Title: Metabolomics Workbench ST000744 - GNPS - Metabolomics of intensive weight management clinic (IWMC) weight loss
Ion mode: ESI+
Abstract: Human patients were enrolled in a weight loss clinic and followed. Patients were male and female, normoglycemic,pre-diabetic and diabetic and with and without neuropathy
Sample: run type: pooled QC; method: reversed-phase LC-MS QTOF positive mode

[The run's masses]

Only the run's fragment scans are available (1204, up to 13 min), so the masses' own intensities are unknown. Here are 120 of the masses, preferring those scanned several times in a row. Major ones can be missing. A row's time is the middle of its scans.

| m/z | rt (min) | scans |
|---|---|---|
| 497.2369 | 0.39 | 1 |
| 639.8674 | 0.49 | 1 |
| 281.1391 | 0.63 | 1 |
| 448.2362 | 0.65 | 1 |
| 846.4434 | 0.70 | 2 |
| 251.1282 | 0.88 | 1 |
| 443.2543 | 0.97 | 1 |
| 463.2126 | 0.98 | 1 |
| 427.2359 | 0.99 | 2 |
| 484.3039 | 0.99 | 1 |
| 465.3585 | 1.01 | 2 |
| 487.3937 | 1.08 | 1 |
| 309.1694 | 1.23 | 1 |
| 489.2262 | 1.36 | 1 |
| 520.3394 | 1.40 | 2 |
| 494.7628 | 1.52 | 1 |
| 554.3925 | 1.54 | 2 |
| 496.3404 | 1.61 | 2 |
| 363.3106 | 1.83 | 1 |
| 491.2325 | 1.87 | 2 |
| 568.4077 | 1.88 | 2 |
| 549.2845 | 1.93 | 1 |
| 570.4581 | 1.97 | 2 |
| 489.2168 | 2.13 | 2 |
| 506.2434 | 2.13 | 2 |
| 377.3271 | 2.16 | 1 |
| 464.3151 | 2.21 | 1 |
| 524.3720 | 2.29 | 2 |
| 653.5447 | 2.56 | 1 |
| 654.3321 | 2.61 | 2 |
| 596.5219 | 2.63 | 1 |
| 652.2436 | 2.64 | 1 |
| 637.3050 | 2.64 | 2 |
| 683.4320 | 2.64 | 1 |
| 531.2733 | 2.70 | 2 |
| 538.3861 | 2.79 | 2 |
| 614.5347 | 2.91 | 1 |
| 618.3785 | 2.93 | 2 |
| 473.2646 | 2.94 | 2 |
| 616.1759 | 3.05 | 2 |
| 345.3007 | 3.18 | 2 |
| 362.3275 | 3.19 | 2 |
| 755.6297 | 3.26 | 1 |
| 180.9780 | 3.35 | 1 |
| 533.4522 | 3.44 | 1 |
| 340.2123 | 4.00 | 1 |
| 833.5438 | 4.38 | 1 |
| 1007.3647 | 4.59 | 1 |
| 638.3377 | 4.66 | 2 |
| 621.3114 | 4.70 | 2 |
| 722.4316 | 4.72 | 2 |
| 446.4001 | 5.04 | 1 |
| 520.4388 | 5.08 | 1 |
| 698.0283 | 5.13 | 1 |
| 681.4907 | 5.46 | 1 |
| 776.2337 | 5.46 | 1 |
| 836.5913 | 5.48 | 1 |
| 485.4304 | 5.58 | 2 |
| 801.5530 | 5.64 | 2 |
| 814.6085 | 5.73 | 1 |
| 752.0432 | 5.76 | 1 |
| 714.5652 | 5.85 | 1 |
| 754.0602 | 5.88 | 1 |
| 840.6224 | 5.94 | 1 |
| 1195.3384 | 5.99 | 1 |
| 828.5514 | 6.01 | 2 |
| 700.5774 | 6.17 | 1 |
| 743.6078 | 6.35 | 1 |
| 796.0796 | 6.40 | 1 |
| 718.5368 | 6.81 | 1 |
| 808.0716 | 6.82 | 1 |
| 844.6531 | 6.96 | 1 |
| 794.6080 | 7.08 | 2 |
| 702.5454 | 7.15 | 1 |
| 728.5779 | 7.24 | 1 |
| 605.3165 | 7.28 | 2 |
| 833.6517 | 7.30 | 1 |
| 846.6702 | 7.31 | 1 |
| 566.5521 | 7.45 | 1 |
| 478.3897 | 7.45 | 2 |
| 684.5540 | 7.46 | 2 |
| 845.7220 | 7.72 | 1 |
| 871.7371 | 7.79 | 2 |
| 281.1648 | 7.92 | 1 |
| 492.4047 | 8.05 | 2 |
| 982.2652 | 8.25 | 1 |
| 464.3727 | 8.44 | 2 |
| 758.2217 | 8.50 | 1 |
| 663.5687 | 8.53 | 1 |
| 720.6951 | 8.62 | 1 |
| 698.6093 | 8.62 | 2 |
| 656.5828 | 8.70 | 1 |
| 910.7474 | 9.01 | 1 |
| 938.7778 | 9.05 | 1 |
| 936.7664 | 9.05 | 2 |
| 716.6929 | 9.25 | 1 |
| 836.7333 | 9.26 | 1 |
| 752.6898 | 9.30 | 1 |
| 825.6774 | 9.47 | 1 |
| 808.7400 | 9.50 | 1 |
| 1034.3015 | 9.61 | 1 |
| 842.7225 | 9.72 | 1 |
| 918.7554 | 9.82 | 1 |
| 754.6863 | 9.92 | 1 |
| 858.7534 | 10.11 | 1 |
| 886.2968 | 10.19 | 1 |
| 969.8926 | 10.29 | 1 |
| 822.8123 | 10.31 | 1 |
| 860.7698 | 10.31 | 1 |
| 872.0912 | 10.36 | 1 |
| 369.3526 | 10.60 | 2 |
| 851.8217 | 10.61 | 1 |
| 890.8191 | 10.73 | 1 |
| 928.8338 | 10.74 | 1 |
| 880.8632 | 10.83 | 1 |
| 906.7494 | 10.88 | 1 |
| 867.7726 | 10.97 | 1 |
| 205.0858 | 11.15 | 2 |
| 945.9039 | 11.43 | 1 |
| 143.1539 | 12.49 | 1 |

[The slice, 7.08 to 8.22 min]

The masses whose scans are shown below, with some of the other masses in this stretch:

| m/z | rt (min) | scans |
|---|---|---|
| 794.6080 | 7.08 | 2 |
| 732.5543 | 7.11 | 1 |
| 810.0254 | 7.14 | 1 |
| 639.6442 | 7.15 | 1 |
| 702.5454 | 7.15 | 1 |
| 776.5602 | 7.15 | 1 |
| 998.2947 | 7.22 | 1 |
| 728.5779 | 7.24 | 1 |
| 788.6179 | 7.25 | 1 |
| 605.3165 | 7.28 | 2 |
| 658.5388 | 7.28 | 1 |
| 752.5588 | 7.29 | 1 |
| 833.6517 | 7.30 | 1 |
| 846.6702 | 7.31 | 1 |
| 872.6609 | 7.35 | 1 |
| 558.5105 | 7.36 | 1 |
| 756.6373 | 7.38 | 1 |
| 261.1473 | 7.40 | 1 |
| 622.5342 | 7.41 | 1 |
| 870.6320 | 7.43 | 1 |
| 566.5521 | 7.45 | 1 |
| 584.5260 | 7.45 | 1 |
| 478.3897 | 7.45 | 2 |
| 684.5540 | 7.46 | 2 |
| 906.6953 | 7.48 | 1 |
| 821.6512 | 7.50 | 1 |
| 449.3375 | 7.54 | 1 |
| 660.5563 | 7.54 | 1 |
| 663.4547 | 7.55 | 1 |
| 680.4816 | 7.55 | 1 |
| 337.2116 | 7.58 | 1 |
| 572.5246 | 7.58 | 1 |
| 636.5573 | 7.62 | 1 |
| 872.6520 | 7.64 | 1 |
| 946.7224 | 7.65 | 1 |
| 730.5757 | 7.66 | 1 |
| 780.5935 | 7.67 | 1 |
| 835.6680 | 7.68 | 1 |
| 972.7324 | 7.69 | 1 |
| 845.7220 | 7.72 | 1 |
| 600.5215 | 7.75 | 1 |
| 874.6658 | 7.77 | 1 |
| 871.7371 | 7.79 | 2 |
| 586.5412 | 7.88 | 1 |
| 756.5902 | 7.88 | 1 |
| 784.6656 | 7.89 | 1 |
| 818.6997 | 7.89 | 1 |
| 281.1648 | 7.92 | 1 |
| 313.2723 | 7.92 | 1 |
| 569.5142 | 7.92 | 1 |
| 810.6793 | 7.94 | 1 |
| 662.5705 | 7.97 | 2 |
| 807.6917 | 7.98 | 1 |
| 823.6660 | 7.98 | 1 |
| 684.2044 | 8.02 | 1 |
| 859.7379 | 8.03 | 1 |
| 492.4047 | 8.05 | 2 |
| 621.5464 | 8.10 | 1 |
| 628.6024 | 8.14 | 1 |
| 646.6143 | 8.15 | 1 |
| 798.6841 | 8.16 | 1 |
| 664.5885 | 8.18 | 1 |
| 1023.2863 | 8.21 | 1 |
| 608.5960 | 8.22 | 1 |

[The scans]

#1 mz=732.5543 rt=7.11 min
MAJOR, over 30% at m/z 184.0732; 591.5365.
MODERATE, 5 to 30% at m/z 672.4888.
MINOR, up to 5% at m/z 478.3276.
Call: The ion is C40H79NO8P+. Likely class: Glycerophospholipids.
Peak formulas, by exact mass: 184.0732 C5H15NO4P+

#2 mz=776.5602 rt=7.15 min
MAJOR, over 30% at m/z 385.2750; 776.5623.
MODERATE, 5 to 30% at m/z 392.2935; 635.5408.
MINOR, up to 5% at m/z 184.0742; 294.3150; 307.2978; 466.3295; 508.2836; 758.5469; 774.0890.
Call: [M+H]+ of C45H78NO7P. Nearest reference: PE O-40:7; the fit is partial.
Peak formulas, by exact mass: 776.5623 C45H79NO7P+ (precursor); 635.5408 C43H71O3+ (loss of C2H8NO4P); 307.2978 C21H39O+; 294.3150 C20H40N+

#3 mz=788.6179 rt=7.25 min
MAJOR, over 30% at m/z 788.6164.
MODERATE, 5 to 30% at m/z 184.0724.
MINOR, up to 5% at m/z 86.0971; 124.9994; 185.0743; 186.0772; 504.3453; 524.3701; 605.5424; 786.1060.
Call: Level 3: PC 36:1 | C44H86NO8P | [M+H]+.
Peak formulas, by exact mass: 788.6164 C44H87NO8P+ (precursor); 524.3701 C26H55NO7P+; 184.0724 C5H15NO4P+; 124.9994 C2H6O4P+

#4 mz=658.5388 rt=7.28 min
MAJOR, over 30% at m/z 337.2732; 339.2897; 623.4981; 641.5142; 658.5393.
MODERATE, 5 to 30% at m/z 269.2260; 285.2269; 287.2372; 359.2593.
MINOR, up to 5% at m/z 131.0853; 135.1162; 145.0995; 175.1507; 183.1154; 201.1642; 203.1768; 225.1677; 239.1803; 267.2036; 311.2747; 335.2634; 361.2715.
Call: Lipid: DG 38:6 (C41H68O5, [M+NH4]+).
Peak formulas, by exact mass: 658.5393 C41H72NO5+ (precursor); 641.5142 C41H69O5+ (loss of NH3); 361.2715 C23H37O3+; 339.2897 C21H39O3+; 337.2732 C21H37O3+; 287.2372 C20H31O+; 269.2260 C20H29+; 201.1642 C15H21+

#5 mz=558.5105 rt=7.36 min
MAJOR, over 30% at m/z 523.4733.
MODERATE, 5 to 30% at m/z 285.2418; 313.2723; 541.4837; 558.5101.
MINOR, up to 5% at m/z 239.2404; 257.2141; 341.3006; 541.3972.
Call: Ion formula probably C33H68NO5+.
Peak formulas, by exact mass: 558.5101 C33H68NO5+ (precursor); 541.4837 C33H65O5+ (loss of NH3); 523.4733 C33H63O4+ (loss of H2O + NH3); 313.2723 C19H37O3+; 285.2418 C17H33O3+

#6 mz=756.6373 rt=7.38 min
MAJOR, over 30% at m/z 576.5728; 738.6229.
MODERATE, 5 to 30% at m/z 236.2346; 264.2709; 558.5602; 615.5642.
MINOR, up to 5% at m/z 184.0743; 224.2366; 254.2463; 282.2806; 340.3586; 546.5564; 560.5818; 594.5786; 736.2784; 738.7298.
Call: Likely formula C44H85NO8 ([M+H]+, ion C44H86NO8+). Likely class: Sphingolipids.
Peak formulas, by exact mass: 738.6229 C44H84NO7+ (loss of H2O); 594.5786 C38H76NO3+ (loss of C6H10O5); 576.5728 C38H74NO2+ (loss of C6H12O6); 558.5602 C38H72NO+ (loss of C6H14O7)

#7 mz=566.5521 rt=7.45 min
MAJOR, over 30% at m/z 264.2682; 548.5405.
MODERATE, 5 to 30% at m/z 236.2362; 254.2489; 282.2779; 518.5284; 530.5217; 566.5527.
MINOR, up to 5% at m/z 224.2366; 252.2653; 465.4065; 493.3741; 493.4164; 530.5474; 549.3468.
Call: Lipid: Cer 36:1;O2 (C36H71NO3, [M+H]+). Sum composition; the individual chains are not resolved.
Peak formulas, by exact mass: 566.5527 C36H72NO3+ (precursor); 548.5405 C36H70NO2+ (loss of H2O); 518.5284 C35H68NO+ (loss of CH4O2); 282.2779 C18H36NO+; 264.2682 C18H34N+; 236.2362 C16H30N+

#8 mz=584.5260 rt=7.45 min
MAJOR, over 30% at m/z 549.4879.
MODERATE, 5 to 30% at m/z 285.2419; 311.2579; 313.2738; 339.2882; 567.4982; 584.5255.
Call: Likely formula C35H66O5 ([M+NH4]+, ion C35H70NO5+). Likely class: Glycerolipids.
Peak formulas, by exact mass: 584.5255 C35H70NO5+ (precursor); 567.4982 C35H67O5+ (loss of NH3); 549.4879 C35H65O4+ (loss of H2O + NH3); 339.2882 C21H39O3+; 313.2738 C19H37O3+; 311.2579 C19H35O3+; 285.2419 C17H33O3+

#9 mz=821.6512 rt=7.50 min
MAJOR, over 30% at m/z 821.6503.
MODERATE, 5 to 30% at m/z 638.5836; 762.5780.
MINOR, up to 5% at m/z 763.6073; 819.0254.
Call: Likely formula C46H91N2O6P ([M+Na]+, ion C46H91N2NaO6P+).
Peak formulas, by exact mass: 821.6503 C46H91N2NaO6P+ (precursor); 762.5780 C43H82NNaO6P+ (loss of C3H9N)

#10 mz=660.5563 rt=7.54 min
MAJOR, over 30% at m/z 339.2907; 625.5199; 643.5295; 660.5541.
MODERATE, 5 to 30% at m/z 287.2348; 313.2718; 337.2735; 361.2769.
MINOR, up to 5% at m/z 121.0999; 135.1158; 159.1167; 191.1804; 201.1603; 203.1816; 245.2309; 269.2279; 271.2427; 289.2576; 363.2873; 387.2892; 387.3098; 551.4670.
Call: The ion is C41H74NO5+. Likely class: Glycerolipids.
Peak formulas, by exact mass: 660.5541 C41H74NO5+ (precursor); 643.5295 C41H71O5+ (loss of NH3); 625.5199 C41H69O4+ (loss of H2O + NH3); 387.2892 C25H39O3+; 363.2873 C23H39O3+; 361.2769 C26H35N+•; 339.2907 C24H37N+•; 337.2735 C21H37O3+; 313.2718 C19H37O3+; 287.2348 C20H31O+

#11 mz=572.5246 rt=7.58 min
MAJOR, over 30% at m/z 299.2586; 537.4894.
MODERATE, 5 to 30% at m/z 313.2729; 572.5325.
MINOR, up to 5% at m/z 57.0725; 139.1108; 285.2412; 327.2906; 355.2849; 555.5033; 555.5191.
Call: DG 15:0_16:0, C34H66O5, [M+NH4]+; diacylglycerol by its class-specific fragments.
Peak formulas, by exact mass: 313.2729 C19H37O3+; 299.2586 C18H35O3+

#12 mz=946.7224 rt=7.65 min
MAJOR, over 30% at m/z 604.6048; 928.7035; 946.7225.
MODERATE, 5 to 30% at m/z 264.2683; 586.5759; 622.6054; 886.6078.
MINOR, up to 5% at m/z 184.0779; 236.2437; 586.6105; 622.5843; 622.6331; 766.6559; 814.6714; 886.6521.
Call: Level 3: C52H99NO13 | [M+H]+ | Hex2Cer 18:1;O2/22:0 or isomer. Double-bond positions are not determined.
Peak formulas, by exact mass: 946.7225 C52H100NO13+ (precursor); 928.7035 C52H98NO12+ (loss of H2O); 766.6559 C46H88NO7+ (loss of C6H12O6); 264.2683 C18H34N+

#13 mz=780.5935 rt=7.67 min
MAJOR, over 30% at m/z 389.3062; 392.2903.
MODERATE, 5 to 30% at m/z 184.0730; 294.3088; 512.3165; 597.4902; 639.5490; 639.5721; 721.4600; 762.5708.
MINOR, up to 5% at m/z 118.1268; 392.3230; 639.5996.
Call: The ion is C45H83NO7P+. Likely class: Glycerophospholipids.
Peak formulas, by exact mass: 639.5721 C43H75O3+ (loss of C2H8NO4P); 392.2903 C20H43NO4P+; 184.0730 C5H15NO4P+

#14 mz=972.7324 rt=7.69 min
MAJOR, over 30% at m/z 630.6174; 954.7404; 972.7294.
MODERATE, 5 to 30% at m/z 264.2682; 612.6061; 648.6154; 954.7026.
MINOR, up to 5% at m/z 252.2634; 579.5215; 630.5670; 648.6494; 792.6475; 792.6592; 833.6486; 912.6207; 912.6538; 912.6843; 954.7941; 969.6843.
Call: Likely formula C54H101NO13 ([M+H]+, ion C54H102NO13+). Likely class: Sphingolipids.
Peak formulas, by exact mass: 972.7294 C54H102NO13+ (precursor); 954.7026 C54H98O13+•; 792.6475 C51H86NO5+; 630.6174 C42H80NO2+; 612.6061 C42H78NO+; 264.2682 C18H34N+

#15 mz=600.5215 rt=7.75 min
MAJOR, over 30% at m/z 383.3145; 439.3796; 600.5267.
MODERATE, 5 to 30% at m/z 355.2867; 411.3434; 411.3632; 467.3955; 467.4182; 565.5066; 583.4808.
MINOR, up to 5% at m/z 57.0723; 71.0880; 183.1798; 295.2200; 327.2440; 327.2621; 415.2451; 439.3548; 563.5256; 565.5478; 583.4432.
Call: Formula only (level 4): ion C35H70NO6+; adduct uncertain.
Peak formulas, by exact mass: 383.3145 C23H43O4+

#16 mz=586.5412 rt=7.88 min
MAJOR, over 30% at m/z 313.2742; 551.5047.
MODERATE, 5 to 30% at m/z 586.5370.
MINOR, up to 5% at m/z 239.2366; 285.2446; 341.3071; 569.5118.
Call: DG 16:0_16:0, C35H68O5, [M+NH4]+; diacylglycerol by its class-specific fragments.
Peak formulas, by exact mass: 586.5370 C35H72NO5+ (precursor); 569.5118 C35H69O5+ (loss of NH3); 551.5047 C35H67O4+ (loss of H2O + NH3); 313.2742 C19H37O3+

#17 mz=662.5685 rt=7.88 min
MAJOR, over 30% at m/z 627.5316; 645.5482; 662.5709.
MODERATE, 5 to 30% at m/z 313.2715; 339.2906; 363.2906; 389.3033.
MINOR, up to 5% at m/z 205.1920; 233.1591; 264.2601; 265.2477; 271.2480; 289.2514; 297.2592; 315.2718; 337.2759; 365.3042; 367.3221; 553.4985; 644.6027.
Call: The ion is C41H76NO5+. Likely class: Glycerolipids.
Peak formulas, by exact mass: 662.5709 C41H76NO5+ (precursor); 627.5316 C41H71O4+ (loss of H2O + NH3); 389.3033 C25H41O3+; 363.2906 C26H37N+•; 339.2906 C24H37N+•; 313.2715 C19H37O3+; 289.2514 C20H33O+

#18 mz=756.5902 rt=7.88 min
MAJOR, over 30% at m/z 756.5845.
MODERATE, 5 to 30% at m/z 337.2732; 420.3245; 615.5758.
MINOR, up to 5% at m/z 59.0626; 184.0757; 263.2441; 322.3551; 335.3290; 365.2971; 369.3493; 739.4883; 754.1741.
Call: The ion is C43H83NO7P+. Likely class: Glycerophospholipids.
Peak formulas, by exact mass: 756.5845 C43H83NO7P+ (precursor); 420.3245 C22H47NO4P+; 369.3493 C27H45+; 337.2732 C21H37O3+; 184.0757 C12H10NO+

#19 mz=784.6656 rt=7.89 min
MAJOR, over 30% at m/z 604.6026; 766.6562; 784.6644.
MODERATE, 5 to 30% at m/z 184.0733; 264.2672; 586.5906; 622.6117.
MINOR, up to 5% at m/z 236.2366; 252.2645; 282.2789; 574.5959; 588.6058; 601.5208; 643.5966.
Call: Likely formula C46H89NO8 ([M+H]+, ion C46H90NO8+).
Peak formulas, by exact mass: 784.6644 C46H90NO8+ (precursor); 766.6562 C46H88NO7+ (loss of H2O); 622.6117 C40H80NO3+ (loss of C6H10O5); 604.6026 C40H78NO2+ (loss of C6H12O6); 586.5906 C40H76NO+ (loss of C6H14O7); 264.2672 C18H34N+

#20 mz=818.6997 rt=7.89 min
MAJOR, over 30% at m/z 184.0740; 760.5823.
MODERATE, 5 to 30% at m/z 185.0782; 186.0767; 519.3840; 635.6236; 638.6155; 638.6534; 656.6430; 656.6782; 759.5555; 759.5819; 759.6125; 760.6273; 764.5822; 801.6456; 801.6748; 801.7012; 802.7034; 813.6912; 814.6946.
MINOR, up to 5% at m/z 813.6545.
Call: Lipid: PC O-39:0 (C47H96NO7P, [M+H]+).
Peak formulas, by exact mass: 801.6748 C47H94O7P+ (loss of NH3)

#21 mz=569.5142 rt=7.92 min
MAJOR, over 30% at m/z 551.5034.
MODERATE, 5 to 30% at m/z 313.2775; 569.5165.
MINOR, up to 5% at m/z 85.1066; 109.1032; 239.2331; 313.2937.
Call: Appears at about the same time as scan 16, and the two masses fit one molecule, C35H68O5, as [M+NH4]+ there and [M+H]+ here. That would make the ion C35H69O5+.
Peak formulas, by exact mass: 569.5165 C35H69O5+ (precursor); 551.5034 C35H67O4+ (loss of H2O)

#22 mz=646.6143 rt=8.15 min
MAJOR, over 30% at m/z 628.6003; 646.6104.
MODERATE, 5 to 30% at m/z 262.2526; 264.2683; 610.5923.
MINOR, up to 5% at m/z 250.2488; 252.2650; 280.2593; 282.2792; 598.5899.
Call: The ion is C42H80NO3+. Likely class: Sphingolipids.
Peak formulas, by exact mass: 646.6104 C42H80NO3+ (precursor); 628.6003 C42H78NO2+ (loss of H2O); 610.5923 C42H76NO+ (loss of 2 H2O); 264.2683 C18H34N+; 262.2526 C18H32N+

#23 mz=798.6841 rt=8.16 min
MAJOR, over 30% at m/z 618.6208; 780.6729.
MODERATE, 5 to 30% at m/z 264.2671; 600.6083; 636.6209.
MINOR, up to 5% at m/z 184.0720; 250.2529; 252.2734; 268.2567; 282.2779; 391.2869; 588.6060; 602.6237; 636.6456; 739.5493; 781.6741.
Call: Likely formula C47H91NO8 ([M+H]+, ion C47H92NO8+). Likely class: Sphingolipids.
Peak formulas, by exact mass: 780.6729 C47H90NO7+ (loss of H2O); 600.6083 C41H78NO+ (loss of C6H14O7); 264.2671 C18H34N+

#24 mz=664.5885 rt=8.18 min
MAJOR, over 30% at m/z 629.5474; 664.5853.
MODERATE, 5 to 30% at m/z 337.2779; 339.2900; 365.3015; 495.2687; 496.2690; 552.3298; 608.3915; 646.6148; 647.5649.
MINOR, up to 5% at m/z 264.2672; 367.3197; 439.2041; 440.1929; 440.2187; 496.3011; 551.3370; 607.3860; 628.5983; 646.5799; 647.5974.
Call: Likely formula C41H74O5 ([M+NH4]+, ion C41H78NO5+). Likely class: Glycerolipids.
Peak formulas, by exact mass: 664.5853 C41H78NO5+ (precursor); 629.5474 C41H73O4+ (loss of H2O + NH3); 367.3197 C23H43O3+; 339.2900 C21H39O3+; 264.2672 C18H34N+

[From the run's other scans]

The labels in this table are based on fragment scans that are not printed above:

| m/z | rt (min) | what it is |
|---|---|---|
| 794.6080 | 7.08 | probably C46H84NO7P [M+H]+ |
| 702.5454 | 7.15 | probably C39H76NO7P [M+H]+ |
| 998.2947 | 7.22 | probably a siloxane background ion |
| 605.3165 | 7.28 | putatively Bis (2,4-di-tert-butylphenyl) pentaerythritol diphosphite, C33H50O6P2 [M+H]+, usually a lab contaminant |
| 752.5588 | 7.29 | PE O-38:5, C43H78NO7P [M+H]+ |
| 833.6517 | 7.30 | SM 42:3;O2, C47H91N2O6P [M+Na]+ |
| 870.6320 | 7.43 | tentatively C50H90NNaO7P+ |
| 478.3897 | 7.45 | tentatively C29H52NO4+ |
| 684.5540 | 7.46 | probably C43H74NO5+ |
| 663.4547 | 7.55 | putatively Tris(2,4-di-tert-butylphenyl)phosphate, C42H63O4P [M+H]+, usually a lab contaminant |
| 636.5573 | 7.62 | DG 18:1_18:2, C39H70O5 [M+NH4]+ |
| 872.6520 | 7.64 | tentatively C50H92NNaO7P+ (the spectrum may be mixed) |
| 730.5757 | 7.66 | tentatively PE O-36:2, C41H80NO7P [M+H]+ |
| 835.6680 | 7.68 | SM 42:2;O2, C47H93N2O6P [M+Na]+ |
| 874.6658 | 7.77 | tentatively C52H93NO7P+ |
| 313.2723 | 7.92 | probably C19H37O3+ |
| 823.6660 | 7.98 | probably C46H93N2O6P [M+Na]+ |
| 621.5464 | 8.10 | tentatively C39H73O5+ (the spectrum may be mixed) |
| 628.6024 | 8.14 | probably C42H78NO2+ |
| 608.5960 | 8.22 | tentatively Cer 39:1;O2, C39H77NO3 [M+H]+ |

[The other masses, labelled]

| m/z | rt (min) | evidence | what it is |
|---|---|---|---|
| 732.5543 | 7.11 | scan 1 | C40H79NO8P+ |
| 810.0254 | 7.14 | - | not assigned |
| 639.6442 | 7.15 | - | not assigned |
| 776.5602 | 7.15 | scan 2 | tentatively PE O-40:7 or an isomer, C45H78NO7P [M+H]+ |
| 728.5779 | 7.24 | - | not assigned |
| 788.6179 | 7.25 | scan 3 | PC 36:1, C44H86NO8P [M+H]+ |
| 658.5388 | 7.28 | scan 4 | DG 38:6, C41H68O5 [M+NH4]+ |
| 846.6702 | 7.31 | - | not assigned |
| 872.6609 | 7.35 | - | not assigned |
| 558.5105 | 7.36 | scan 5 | tentatively C33H68NO5+ |
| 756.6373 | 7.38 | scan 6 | probably C44H85NO8 [M+H]+ |
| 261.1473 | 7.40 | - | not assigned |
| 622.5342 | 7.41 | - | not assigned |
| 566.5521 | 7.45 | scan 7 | Cer 36:1;O2, C36H71NO3 [M+H]+ |
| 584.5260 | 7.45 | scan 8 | probably C35H66O5 [M+NH4]+ |
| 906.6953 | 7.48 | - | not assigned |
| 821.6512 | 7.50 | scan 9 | probably C46H91N2O6P [M+Na]+ |
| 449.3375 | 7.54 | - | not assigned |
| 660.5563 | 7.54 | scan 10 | C41H74NO5+ |
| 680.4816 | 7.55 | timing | probably [M+NH4]+ of the molecule that gives 663.4547 (putatively Tris(2,4-di-tert-butylphenyl)phosphate), usually a lab contaminant |
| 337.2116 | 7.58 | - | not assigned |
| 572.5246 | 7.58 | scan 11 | DG 15:0_16:0, C34H66O5 [M+NH4]+ |
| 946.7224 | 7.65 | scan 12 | tentatively Hex2Cer 18:1;O2/22:0 or an isomer, C52H99NO13 [M+H]+ |
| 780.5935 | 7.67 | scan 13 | C45H83NO7P+ |
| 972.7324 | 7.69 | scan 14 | probably C54H101NO13 [M+H]+ |
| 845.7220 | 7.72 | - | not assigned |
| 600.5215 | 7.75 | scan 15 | C35H70NO6+ |
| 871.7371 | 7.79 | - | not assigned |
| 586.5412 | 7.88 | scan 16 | DG 16:0_16:0, C35H68O5 [M+NH4]+ |
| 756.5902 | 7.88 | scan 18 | C43H83NO7P+ |
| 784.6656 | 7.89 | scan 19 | probably C46H89NO8 [M+H]+ |
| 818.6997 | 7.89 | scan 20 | PC O-39:0, C47H96NO7P [M+H]+ |
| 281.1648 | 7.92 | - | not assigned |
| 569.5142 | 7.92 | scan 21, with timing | probably [M+H]+ of the molecule that gives 586.5412 (DG 16:0_16:0) |
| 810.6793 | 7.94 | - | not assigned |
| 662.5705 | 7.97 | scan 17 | C41H76NO5+ |
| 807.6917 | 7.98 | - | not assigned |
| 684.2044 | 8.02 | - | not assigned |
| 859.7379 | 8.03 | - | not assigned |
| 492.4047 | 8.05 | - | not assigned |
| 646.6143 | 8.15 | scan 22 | C42H80NO3+ |
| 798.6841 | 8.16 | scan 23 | probably C47H91NO8 [M+H]+ |
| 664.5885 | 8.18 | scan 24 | probably C41H74O5 [M+NH4]+ |
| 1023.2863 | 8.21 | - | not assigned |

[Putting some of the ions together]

- At 7.55 min, 2 masses probably come from one molecule, putatively Tris(2,4-di-tert-butylphenyl)phosphate (C42H63O4P), usually a lab contaminant: 663.4547 [M+H]+ and 680.4816 [M+NH4]+.
- At 7.88 min, 2 masses probably come from one molecule, DG 16:0_16:0 (C35H68O5): 586.5412 [M+NH4]+ and 569.5142 [M+H]+.